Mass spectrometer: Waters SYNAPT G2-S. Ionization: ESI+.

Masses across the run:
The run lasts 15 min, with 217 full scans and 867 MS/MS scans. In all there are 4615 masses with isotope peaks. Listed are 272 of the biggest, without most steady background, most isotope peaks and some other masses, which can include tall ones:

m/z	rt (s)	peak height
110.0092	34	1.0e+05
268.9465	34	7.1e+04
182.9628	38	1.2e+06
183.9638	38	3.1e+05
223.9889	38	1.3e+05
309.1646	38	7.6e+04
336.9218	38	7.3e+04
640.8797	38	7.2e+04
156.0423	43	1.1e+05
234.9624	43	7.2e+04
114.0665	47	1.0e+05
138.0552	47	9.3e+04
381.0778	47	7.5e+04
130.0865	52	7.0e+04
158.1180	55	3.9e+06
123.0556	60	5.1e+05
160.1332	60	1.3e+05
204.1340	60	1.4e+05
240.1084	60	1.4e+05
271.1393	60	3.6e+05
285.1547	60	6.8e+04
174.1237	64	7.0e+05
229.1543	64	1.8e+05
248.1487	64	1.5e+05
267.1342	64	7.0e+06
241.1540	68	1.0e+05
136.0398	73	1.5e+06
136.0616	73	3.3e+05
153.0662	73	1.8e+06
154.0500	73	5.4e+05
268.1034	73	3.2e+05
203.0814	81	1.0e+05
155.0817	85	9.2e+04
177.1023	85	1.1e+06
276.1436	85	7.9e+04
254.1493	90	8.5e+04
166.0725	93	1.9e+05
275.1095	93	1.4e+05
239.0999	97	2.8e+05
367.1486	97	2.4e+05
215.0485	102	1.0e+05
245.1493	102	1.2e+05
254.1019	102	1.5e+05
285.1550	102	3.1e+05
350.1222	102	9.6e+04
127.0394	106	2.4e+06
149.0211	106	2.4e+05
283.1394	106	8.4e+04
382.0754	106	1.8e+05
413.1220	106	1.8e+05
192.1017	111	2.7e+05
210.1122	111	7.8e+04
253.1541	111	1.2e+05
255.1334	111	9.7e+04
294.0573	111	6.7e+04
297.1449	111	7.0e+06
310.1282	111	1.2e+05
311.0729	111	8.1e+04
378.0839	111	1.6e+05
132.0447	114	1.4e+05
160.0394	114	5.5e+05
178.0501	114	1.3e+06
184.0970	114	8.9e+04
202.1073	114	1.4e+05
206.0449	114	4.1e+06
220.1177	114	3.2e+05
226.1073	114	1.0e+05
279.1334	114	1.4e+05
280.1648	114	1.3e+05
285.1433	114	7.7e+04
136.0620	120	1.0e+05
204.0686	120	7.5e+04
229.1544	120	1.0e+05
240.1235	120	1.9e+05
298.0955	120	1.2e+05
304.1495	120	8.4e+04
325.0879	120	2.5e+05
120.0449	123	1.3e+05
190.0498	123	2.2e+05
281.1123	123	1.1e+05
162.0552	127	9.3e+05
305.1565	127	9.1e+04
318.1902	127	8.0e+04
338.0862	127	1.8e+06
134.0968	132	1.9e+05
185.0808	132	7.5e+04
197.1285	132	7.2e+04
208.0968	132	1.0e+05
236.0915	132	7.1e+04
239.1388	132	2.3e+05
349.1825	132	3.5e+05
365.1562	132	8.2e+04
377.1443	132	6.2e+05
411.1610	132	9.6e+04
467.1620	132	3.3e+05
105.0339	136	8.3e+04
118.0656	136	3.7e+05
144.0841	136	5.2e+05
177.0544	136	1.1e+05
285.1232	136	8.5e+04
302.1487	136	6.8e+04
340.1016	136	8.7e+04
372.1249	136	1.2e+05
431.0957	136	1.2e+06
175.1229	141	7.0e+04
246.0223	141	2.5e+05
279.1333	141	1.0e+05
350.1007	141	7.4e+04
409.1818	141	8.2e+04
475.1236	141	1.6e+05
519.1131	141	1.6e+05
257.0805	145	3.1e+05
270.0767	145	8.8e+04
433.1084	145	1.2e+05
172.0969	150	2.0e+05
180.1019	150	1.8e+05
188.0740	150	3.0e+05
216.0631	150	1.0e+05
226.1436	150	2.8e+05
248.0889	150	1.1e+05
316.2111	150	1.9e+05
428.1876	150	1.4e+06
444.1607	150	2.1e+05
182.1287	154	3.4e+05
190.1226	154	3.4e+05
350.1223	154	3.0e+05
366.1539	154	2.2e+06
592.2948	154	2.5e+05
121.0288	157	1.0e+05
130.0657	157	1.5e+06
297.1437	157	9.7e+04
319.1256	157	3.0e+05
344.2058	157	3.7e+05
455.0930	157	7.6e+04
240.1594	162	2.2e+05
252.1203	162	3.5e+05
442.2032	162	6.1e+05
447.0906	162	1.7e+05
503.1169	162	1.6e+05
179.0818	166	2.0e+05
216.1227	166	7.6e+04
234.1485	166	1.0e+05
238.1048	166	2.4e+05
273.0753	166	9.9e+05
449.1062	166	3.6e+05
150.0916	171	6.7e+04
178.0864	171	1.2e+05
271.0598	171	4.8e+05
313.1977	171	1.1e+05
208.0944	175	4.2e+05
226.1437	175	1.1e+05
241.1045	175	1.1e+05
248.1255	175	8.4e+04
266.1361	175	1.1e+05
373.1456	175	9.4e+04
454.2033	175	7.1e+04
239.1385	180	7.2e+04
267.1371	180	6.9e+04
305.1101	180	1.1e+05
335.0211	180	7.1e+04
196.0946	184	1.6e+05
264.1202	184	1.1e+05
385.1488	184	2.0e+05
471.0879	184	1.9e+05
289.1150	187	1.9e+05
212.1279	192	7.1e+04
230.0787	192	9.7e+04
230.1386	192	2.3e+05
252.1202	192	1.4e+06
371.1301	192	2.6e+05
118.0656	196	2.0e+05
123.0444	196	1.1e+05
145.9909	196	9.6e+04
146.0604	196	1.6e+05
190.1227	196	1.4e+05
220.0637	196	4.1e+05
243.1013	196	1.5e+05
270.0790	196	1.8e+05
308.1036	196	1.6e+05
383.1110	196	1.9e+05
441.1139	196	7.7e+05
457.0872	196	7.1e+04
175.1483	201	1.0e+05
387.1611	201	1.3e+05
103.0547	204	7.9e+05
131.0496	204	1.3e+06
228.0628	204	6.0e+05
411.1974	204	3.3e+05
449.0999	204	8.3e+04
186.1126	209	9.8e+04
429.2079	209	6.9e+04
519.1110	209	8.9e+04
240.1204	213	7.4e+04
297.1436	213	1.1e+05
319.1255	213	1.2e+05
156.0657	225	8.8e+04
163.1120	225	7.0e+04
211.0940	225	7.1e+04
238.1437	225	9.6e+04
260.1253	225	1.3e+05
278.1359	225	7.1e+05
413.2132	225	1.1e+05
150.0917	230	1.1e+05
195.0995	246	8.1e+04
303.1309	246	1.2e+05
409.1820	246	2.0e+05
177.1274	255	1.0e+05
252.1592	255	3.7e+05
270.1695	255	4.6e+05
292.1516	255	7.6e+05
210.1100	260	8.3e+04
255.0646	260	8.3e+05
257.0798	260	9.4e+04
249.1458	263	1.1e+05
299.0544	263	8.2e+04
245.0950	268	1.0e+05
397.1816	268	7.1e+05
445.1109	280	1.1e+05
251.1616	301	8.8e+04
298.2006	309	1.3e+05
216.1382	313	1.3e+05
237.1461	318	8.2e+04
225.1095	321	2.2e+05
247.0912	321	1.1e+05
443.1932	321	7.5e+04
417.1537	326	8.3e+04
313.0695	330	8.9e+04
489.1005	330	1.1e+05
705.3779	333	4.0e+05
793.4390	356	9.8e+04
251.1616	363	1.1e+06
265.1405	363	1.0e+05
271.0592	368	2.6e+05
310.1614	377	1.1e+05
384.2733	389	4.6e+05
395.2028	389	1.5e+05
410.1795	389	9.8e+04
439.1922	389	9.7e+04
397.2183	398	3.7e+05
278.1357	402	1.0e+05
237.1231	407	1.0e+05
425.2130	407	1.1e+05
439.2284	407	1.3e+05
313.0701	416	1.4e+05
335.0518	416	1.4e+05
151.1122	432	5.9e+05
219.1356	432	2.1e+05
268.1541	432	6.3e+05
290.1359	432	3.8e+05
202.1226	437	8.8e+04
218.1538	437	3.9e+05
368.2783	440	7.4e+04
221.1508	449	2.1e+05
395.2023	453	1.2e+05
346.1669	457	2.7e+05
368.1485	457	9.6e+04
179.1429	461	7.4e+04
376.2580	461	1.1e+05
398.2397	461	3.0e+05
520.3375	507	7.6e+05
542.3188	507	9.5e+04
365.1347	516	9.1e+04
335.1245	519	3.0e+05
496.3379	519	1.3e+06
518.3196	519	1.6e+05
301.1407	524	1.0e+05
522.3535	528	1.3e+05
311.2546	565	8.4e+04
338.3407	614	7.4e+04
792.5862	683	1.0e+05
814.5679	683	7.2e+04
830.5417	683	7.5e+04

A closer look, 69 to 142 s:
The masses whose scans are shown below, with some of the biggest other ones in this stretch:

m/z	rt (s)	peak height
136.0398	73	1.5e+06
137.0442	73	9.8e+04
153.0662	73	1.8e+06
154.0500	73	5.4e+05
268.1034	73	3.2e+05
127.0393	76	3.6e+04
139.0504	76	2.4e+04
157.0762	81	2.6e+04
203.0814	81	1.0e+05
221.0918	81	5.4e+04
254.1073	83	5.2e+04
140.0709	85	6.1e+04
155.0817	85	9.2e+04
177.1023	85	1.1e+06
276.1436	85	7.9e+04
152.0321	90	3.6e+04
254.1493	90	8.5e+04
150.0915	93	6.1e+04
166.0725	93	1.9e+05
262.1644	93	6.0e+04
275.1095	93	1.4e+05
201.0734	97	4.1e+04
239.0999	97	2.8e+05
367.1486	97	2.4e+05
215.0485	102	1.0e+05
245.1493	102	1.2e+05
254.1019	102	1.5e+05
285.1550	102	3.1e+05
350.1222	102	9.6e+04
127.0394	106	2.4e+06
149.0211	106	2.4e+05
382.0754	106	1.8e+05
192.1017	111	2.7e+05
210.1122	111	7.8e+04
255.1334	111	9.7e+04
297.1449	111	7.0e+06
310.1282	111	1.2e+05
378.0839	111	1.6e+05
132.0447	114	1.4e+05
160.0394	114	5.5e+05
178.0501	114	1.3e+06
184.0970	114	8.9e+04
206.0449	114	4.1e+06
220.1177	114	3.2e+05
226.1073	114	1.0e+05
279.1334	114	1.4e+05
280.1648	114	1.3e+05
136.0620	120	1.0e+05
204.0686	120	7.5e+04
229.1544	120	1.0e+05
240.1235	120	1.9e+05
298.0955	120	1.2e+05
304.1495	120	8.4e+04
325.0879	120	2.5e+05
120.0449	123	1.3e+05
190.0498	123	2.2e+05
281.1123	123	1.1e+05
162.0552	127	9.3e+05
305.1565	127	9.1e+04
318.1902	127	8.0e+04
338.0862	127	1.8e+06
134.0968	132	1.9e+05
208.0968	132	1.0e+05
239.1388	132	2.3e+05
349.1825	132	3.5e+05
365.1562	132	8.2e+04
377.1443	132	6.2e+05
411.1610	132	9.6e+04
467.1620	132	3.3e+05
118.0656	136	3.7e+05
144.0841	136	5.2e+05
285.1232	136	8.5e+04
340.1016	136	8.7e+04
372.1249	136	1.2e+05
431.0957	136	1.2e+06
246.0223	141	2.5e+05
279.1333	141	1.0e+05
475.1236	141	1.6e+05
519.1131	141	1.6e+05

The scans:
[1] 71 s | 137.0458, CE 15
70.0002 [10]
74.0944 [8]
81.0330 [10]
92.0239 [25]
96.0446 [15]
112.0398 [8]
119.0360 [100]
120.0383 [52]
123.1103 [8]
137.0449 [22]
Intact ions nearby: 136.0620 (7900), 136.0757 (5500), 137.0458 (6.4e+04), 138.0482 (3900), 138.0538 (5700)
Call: Likely formula C5H4N4O ([M+H]+, ion C5H5N4O+). Estimated probability 0.89.
Peak formulas, by exact mass: 137.0449 = precursor | 119.0360 = C5H3N4+ | 92.0239 = C4H2N3+
Structure candidates for C5H4N4O [M+H]+, most likely first: Allopurinol, Oc1ncnc2n[nH]cc12 (7%) | 9-hydroxypurine, On1cnc2cncnc21 (5%) | none of these (88%)

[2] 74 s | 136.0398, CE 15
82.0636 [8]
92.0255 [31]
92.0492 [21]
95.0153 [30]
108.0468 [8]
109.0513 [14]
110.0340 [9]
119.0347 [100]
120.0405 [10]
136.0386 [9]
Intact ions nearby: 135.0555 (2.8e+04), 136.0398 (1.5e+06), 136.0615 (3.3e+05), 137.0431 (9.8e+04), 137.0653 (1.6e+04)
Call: Best ion formula, uncertain: C7H6NO2+. This ion alone may not settle the call. Some main peaks are unassigned, so the spectrum may be mixed.

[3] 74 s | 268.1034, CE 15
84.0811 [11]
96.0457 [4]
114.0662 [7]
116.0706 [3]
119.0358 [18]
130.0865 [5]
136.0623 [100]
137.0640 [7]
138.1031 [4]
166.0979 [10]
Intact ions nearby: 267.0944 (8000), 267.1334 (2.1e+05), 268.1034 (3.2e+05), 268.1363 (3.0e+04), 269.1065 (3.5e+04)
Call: Likely Adenosine, Nc1ncnc2c1ncn2C1OC(CO)C(O)C1O (C10H13N5O4, [M+H]+). Estimated probability 0.80.
Peak formulas, by exact mass: 166.0979 = C8H12N3O+ | 136.0623 = C5H6N5+ protonated adenine | 130.0865 = C6H12NO2+ | 119.0358 = C5H3N4+ | 114.0662 = C4H8N3O+ | 96.0457 = C5H6NO+ | 84.0811 = C5H10N+
Structure candidates for C10H13N5O4 [M+H]+, most likely first: Adenosine, Nc1ncnc2c1ncn2C1OC(CO)C(O)C1O (80%) | none of these (20%)

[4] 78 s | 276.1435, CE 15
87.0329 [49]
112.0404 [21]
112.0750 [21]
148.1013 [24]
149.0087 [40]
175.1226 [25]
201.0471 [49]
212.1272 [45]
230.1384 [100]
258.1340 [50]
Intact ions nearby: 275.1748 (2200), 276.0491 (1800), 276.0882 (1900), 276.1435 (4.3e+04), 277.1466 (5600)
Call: Best ion formula, uncertain: C12H22NO6+. Estimated probability 0.60.
Peak formulas, by exact mass: 258.1340 = C12H20NO5+ | 230.1384 = C11H20NO4+ | 212.1272 = C11H18NO3+ | 149.0087 = C4H5O6+ | 112.0750 = C6H10NO+ | 112.0404 = C5H6NO2+

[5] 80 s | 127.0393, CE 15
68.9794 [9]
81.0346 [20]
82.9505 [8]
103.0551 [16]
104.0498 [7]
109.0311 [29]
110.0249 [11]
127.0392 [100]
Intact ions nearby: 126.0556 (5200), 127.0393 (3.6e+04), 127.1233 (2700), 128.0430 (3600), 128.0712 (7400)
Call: Best ion formula, uncertain: C6H7O3+.

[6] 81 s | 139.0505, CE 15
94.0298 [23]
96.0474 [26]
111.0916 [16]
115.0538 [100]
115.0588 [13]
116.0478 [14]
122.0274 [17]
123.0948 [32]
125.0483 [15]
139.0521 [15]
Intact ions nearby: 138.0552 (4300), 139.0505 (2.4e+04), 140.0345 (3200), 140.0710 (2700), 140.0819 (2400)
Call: Best ion formula, uncertain: C6H7N2O2+. Some main peaks are unassigned, so the spectrum may be mixed.

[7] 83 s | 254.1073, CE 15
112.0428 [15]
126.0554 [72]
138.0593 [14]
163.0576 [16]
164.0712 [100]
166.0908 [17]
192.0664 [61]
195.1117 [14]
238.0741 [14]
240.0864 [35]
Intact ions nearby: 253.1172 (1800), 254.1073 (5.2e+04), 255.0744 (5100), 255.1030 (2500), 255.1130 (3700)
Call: Formula: undetermined. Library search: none.

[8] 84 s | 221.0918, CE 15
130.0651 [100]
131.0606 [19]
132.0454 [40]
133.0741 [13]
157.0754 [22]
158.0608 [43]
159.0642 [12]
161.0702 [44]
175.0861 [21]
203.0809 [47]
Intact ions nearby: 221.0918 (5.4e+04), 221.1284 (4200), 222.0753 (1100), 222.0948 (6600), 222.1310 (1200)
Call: Best ion formula, uncertain: C11H13N2O3+. Estimated probability 0.90.
Peak formulas, by exact mass: 203.0809 = C11H11N2O2+ | 175.0861 = C10H11N2O+ | 161.0702 = C9H9N2O+ | 158.0608 = C10H8NO+ | 157.0754 = C10H9N2+ | 132.0454 = C8H6NO+ | 131.0606 = C8H7N2+ | 130.0651 = C9H8N+
Structure candidates, most likely first: Indole-3-pyrubate, O=C(O)C(=O)Cc1c[nH]c2ccccc12 as [M+NH4]+ (9%) | 2-hydroxy-tryptophan, NC(Cc1c(O)[nH]c2ccccc12)C(=O)O as [M+H]+ (6%) | Farylhydrazone C, CC(=O)C(C)=NNc1ccccc1C(=O)O as [M+H]+ (5%) | none of these (80%)

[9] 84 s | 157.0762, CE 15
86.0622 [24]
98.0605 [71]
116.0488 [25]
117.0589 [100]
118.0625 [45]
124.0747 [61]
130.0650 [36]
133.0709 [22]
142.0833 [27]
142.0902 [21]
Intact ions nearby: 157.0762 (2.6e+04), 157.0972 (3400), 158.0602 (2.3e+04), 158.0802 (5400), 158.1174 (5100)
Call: Best ion formula, uncertain: C10H9N2+. Some main peaks are unassigned, so the spectrum may be mixed.

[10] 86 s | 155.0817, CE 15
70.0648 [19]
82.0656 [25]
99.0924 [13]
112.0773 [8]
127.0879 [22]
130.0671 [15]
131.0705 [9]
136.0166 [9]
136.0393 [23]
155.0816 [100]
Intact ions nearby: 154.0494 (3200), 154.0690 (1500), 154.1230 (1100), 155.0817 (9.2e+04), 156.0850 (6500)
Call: Tentatively Cyclo-prolylglycine, O=C1NCC(=O)N2CCCC12 or a related isomer (C7H10N2O2, [M+H]+).

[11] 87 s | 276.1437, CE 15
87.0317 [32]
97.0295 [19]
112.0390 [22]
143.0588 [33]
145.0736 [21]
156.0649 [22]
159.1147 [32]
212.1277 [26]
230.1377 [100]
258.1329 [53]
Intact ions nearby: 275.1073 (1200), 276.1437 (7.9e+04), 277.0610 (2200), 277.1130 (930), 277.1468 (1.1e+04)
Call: Best ion formula, uncertain: C12H22NO6+. Estimated probability 0.82.
Peak formulas, by exact mass: 258.1329 = C12H20NO5+ | 230.1377 = C11H20NO4+ | 212.1277 = C11H18NO3+ | 156.0649 = C7H10NO3+ | 112.0390 = C5H6NO2+ | 97.0295 = C5H5O2+

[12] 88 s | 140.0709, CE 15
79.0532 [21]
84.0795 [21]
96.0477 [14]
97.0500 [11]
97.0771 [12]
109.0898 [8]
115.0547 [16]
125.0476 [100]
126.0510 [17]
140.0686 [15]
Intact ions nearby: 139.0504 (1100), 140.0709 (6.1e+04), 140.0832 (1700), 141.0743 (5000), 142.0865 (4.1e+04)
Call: Likely formula C7H9NO2 ([M+H]+, ion C7H10NO2+). Estimated probability 0.76.
Peak formulas, by exact mass: 84.0795 = C5H10N+ | 79.0532 = C6H7+

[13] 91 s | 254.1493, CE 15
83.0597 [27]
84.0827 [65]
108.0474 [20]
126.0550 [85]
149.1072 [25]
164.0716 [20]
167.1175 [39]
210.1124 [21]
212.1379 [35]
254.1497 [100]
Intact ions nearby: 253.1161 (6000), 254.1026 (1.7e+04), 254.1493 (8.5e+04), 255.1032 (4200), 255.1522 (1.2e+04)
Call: Likely formula C12H19N3O3 ([M+H]+, ion C12H20N3O3+). A better scan would help confirm this. Estimated probability 0.91.
Peak formulas, by exact mass: 254.1497 = precursor | 212.1379 = C10H18N3O2+ | 210.1124 = C11H16NO3+ | 167.1175 = C9H15N2O+ | 164.0716 = C9H10NO2+ | 149.1072 = C9H13N2+ | 126.0550 = C6H8NO2+ | 83.0597 = C4H7N2+
Structure candidates for C12H19N3O3 [M+H]+, most likely first: CC(=O)NCCCC1NC(=O)C2CCCN2C1=O (in silico) (19%) | none of these (81%)

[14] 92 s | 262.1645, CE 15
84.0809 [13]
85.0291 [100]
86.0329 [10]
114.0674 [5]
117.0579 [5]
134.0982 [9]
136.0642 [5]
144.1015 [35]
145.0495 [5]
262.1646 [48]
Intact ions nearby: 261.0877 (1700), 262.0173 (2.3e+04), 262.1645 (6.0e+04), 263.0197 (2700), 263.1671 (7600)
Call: Lipid: CAR 5:0;O (C12H23NO5, [M+H]+).
Peak formulas, by exact mass: 262.1646 = precursor | 145.0495 = C6H9O4+ | 144.1015 = C7H14NO2+ | 85.0291 = C4H5O2+ | 84.0809 = C5H10N+

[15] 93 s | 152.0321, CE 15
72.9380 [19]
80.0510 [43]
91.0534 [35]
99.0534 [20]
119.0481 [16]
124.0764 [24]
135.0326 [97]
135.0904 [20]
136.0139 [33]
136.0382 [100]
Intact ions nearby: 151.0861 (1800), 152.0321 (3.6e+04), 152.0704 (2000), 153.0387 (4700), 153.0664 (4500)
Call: By mass alone: 80.0510 C5H6N+. Formula: undetermined. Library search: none.

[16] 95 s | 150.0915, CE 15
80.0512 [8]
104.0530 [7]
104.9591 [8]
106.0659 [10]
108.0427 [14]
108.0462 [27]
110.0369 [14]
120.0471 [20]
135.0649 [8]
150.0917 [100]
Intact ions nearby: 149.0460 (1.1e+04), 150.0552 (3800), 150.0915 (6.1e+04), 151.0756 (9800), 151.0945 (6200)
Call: Best ion formula, uncertain: C9H12NO+.

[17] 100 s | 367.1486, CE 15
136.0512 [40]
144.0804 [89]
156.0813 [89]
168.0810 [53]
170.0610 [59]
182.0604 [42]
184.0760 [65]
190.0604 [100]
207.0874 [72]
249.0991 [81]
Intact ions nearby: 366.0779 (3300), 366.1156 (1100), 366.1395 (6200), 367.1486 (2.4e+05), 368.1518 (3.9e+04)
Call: Possibly a dimer of the ion at 184.0760. By mass alone: 156.0813 C11H10N+. Formula: undetermined. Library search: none.

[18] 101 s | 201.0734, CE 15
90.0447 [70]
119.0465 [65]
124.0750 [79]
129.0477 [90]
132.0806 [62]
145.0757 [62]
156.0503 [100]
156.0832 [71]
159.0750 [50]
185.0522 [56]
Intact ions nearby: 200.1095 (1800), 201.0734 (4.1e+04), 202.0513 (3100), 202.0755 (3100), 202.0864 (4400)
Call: Formula: undetermined. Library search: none.

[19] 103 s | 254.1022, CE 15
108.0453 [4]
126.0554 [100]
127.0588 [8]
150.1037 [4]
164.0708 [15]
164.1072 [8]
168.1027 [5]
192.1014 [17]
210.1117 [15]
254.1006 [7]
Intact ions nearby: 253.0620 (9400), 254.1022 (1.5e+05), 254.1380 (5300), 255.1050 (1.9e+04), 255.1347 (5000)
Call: Best ion formula, uncertain: C12H16NO5+. Estimated probability 0.60.
Peak formulas, by exact mass: 254.1006 = precursor | 210.1117 = C11H16NO3+ | 192.1014 = C11H14NO2+ | 168.1027 = C9H14NO2+ | 164.1072 = C10H14NO+ | 164.0708 = C9H10NO2+ | 126.0554 = C6H8NO2+ | 108.0453 = C6H6NO+

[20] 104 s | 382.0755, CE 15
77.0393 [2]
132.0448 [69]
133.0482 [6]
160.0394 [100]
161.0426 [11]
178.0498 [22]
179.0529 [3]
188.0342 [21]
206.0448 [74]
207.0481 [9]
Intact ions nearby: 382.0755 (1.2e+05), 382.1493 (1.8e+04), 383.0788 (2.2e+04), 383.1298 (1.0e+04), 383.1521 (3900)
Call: Likely formula C16H15NO10 ([M+H]+, ion C16H16NO10+). Estimated probability 0.91.
Peak formulas, by exact mass: 206.0448 = C10H8NO4+ | 188.0342 = C10H6NO3+ | 178.0498 = C9H8NO3+ | 160.0394 = C9H6NO2+ | 132.0448 = C8H6NO+

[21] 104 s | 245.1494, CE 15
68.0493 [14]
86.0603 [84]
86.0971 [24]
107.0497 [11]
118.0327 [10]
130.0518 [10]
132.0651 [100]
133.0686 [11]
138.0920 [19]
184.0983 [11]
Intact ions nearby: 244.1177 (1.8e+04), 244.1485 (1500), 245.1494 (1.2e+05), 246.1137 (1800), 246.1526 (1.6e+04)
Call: Likely formula C11H20N2O4 ([M+H]+, ion C11H21N2O4+). Estimated probability 0.94.
Peak formulas, by exact mass: 184.0983 = C9H14NO3+ | 138.0920 = C8H12NO+ | 132.0651 = C5H10NO3+ | 107.0497 = C7H7O+ | 86.0971 = C5H12N+ | 86.0603 = C4H8NO+ | 68.0493 = C4H6N+
Structure candidates for C11H20N2O4 [M+H]+, most likely first: CC(C)CC(N)C(=O)N1CC(O)CC1C(=O)O (20%) | isoleucyl-hydroxyproline, CCC(C)C(N)C(=O)N1CC(O)CC1C(=O)O (18%) | none of these (62%)

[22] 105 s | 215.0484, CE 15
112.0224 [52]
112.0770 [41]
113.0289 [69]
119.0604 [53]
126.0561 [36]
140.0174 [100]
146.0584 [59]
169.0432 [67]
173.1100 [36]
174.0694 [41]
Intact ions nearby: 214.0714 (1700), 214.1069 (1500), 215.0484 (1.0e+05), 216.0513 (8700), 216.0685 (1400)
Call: Best ion formula, uncertain: C8H11N2O3S+.

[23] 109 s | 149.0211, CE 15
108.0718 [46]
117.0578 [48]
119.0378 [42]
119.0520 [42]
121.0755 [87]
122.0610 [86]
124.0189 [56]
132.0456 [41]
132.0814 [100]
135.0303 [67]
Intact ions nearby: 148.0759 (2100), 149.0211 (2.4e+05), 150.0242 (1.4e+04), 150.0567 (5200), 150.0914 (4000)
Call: Formula: undetermined. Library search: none.

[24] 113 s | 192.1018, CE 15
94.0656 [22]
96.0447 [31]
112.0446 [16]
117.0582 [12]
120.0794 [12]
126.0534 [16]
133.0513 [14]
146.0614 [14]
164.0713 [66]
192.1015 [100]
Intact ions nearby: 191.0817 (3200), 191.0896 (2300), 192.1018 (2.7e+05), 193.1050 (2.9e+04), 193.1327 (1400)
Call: Composition C11H14NO2+; not identified further. Estimated probability 0.91.
Peak formulas, by exact mass: 192.1015 = precursor | 164.0713 = C9H10NO2+ | 146.0614 = C9H8NO+ | 120.0794 = C8H10N+ | 96.0447 = C5H6NO+ | 94.0656 = C6H8N+

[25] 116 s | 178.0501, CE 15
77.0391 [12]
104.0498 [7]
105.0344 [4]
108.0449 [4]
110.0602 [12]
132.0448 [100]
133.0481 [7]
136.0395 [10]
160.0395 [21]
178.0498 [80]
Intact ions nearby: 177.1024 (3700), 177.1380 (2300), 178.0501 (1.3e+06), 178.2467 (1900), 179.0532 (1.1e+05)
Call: Composition C9H8NO3+; not identified further. Estimated probability 1.00.
Peak formulas, by exact mass: 178.0498 = precursor | 160.0395 = C9H6NO2+ | 136.0395 = C7H6NO2+ | 132.0448 = C8H6NO+ | 105.0344 = C7H5O+ | 104.0498 = C7H6N+ | 77.0391 = C6H5+

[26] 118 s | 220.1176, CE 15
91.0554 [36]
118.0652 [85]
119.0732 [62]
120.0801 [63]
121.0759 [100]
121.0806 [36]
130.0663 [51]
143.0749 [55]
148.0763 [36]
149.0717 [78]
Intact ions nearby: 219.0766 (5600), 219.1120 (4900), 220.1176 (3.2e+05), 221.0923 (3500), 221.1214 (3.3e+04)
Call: Composition C9H18NO5+; not identified further. A better scan would help confirm this. Some main peaks are unassigned, so the spectrum may be mixed.

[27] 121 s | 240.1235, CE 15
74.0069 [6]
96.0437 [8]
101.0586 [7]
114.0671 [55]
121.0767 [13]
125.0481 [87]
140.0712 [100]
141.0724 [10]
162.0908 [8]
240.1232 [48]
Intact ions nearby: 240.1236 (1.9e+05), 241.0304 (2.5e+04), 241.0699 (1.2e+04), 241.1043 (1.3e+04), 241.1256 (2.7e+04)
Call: Best ion formula, uncertain: C12H18NO4+. The call may need more than this one scan. Estimated probability 0.83.
Peak formulas, by exact mass: 240.1232 = precursor | 162.0908 = C10H12NO+ | 140.0712 = C7H10NO2+ | 101.0586 = C5H9O2+ | 96.0437 = C5H6NO+

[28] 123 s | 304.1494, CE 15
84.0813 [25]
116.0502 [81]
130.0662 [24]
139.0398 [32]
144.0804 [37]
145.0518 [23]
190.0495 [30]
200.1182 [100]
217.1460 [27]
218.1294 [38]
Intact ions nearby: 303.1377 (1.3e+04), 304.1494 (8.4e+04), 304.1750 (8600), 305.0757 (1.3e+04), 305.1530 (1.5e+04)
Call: Best ion formula, uncertain: C12H22N3O6+. The call may need more than this one scan. Estimated probability 0.59.
Peak formulas, by exact mass: 190.0495 = C10H8NO3+ | 144.0804 = C10H10N+ | 139.0398 = C7H7O3+ | 130.0662 = C9H8N+ | 116.0502 = C8H6N+ | 84.0813 = C5H10N+

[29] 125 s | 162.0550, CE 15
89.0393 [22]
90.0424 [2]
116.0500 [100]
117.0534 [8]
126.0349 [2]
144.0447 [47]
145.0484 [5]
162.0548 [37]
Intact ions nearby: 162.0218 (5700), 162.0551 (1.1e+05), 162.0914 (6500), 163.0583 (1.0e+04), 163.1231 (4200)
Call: Likely formula C9H7NO2 ([M+H]+, ion C9H8NO2+). Estimated probability 0.99.
Peak formulas, by exact mass: 162.0548 = precursor | 144.0447 = C9H6NO+ | 116.0500 = C8H6N+ | 89.0393 = C7H5+

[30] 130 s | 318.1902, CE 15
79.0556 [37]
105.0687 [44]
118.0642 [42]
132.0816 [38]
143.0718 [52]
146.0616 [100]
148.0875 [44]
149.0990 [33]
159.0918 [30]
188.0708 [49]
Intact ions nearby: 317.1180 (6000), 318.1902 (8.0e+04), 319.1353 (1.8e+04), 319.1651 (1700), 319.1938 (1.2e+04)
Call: Best ion formula, uncertain: C15H28NO6+. The call may need more than this one scan. Estimated probability 0.51.
Peak formulas, by exact mass: 143.0718 = C7H11O3+ | 105.0687 = C8H9+ | 79.0556 = C6H7+

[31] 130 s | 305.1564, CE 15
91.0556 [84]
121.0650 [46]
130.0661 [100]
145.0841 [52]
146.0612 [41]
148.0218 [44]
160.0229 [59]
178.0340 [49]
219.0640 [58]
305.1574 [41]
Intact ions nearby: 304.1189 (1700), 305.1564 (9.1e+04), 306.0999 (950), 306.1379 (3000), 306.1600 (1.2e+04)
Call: By mass alone: 130.0661 C9H8N+. Commonly read as 130.0661 (indole methylene), though other structures fit. Formula: undetermined. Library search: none.

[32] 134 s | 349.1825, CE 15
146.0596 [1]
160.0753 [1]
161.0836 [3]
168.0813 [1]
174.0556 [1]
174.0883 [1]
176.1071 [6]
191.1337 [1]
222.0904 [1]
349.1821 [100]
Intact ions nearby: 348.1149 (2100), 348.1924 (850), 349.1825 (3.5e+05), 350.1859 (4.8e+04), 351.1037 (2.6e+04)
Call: Best ion formula, uncertain: C14H30NaO8+. This ion alone may not settle the call.

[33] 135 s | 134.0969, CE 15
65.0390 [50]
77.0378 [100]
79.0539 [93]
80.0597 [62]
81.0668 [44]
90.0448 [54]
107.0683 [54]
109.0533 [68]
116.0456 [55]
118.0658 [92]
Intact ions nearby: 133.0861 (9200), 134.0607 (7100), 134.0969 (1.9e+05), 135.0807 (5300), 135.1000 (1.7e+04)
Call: Likely formula C9H11N ([M+H]+, ion C9H12N+). Some main peaks are unassigned, so the spectrum may be mixed.

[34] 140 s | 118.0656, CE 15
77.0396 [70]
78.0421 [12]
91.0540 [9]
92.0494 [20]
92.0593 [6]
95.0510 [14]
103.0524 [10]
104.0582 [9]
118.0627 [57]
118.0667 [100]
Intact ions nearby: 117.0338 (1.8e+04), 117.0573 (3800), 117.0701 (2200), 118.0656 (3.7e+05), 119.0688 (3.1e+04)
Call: Appears at about the same time as scan 33, which has this ion among its fragments, so it may be a piece broken off in the ion source. Without that clue: Best ion formula, uncertain: C8H8N+. Estimated probability 0.85.
Peak formulas, by exact mass: 118.0667 = precursor | 92.0494 = C6H6N+ | 91.0540 = C7H7+ | 77.0396 = C6H5+

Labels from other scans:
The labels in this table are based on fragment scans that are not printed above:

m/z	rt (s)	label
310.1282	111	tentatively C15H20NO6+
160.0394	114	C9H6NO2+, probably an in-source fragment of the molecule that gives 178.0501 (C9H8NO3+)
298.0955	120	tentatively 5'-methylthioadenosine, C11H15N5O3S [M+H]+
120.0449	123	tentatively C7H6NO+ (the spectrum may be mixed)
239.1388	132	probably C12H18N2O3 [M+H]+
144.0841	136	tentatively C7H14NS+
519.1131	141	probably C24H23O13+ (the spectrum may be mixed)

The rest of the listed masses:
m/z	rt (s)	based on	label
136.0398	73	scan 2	tentatively C7H6NO2+ (the spectrum may be mixed)
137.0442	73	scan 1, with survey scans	probably an isotope peak of 136.0398, and not the ion that its scan alone suggests
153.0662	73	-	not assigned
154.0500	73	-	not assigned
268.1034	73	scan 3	likely Adenosine, C10H13N5O4 [M+H]+
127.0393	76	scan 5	tentatively C6H7O3+
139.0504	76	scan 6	tentatively C6H7N2O2+ (the spectrum may be mixed)
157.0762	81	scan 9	tentatively C10H9N2+ (the spectrum may be mixed)
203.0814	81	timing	probably an in-source fragment of the molecule that gives 221.0918 (tentatively C11H13N2O3+)
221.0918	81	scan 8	tentatively C11H13N2O3+
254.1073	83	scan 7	not assigned
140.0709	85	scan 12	probably C7H9NO2 [M+H]+
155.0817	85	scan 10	tentatively Cyclo-prolylglycine or an isomer, C7H10N2O2 [M+H]+
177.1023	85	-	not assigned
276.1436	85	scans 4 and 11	tentatively C12H22NO6+
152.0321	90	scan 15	not assigned
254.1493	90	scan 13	probably C12H19N3O3 [M+H]+
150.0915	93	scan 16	tentatively C9H12NO+
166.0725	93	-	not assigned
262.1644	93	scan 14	CAR 5:0;O, C12H23NO5 [M+H]+
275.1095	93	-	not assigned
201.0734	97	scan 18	not assigned
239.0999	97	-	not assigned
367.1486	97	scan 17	not assigned
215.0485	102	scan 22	tentatively C8H11N2O3S+
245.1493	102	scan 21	probably C11H20N2O4 [M+H]+
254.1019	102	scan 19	tentatively C12H16NO5+
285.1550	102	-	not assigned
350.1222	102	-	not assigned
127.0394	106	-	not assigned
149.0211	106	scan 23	not assigned
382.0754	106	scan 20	probably C16H15NO10 [M+H]+
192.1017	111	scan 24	C11H14NO2+
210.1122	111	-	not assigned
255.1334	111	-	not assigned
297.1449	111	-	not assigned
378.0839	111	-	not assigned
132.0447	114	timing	probably an in-source fragment of the molecule that gives 178.0501 (C9H8NO3+)
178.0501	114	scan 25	C9H8NO3+
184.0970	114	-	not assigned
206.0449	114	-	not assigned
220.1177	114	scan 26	probably C9H18NO5+ (the spectrum may be mixed)
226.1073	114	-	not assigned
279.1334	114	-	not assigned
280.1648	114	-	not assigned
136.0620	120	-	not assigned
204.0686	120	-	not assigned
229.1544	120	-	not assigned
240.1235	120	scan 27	tentatively C12H18NO4+
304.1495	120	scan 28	tentatively C12H22N3O6+
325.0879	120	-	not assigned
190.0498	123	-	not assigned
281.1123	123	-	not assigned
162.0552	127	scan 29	probably C9H7NO2 [M+H]+
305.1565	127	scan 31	not assigned
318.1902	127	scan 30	tentatively C15H28NO6+
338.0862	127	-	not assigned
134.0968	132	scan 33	probably C9H11N [M+H]+ (the spectrum may be mixed)
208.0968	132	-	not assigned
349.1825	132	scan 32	tentatively C14H30NaO8+
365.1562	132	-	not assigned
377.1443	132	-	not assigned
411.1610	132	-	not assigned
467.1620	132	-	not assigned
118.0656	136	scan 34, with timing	C8H8N+, probably an in-source fragment of the molecule that gives 134.0968 (C9H11N)
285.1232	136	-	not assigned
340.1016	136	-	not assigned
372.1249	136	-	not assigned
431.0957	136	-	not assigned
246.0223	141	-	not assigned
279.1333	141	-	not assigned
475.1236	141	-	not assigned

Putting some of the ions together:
- At 132 s, 2 masses probably come from one molecule, C9H11N: 134.0968 [M+H]+ and 118.0656 fragment.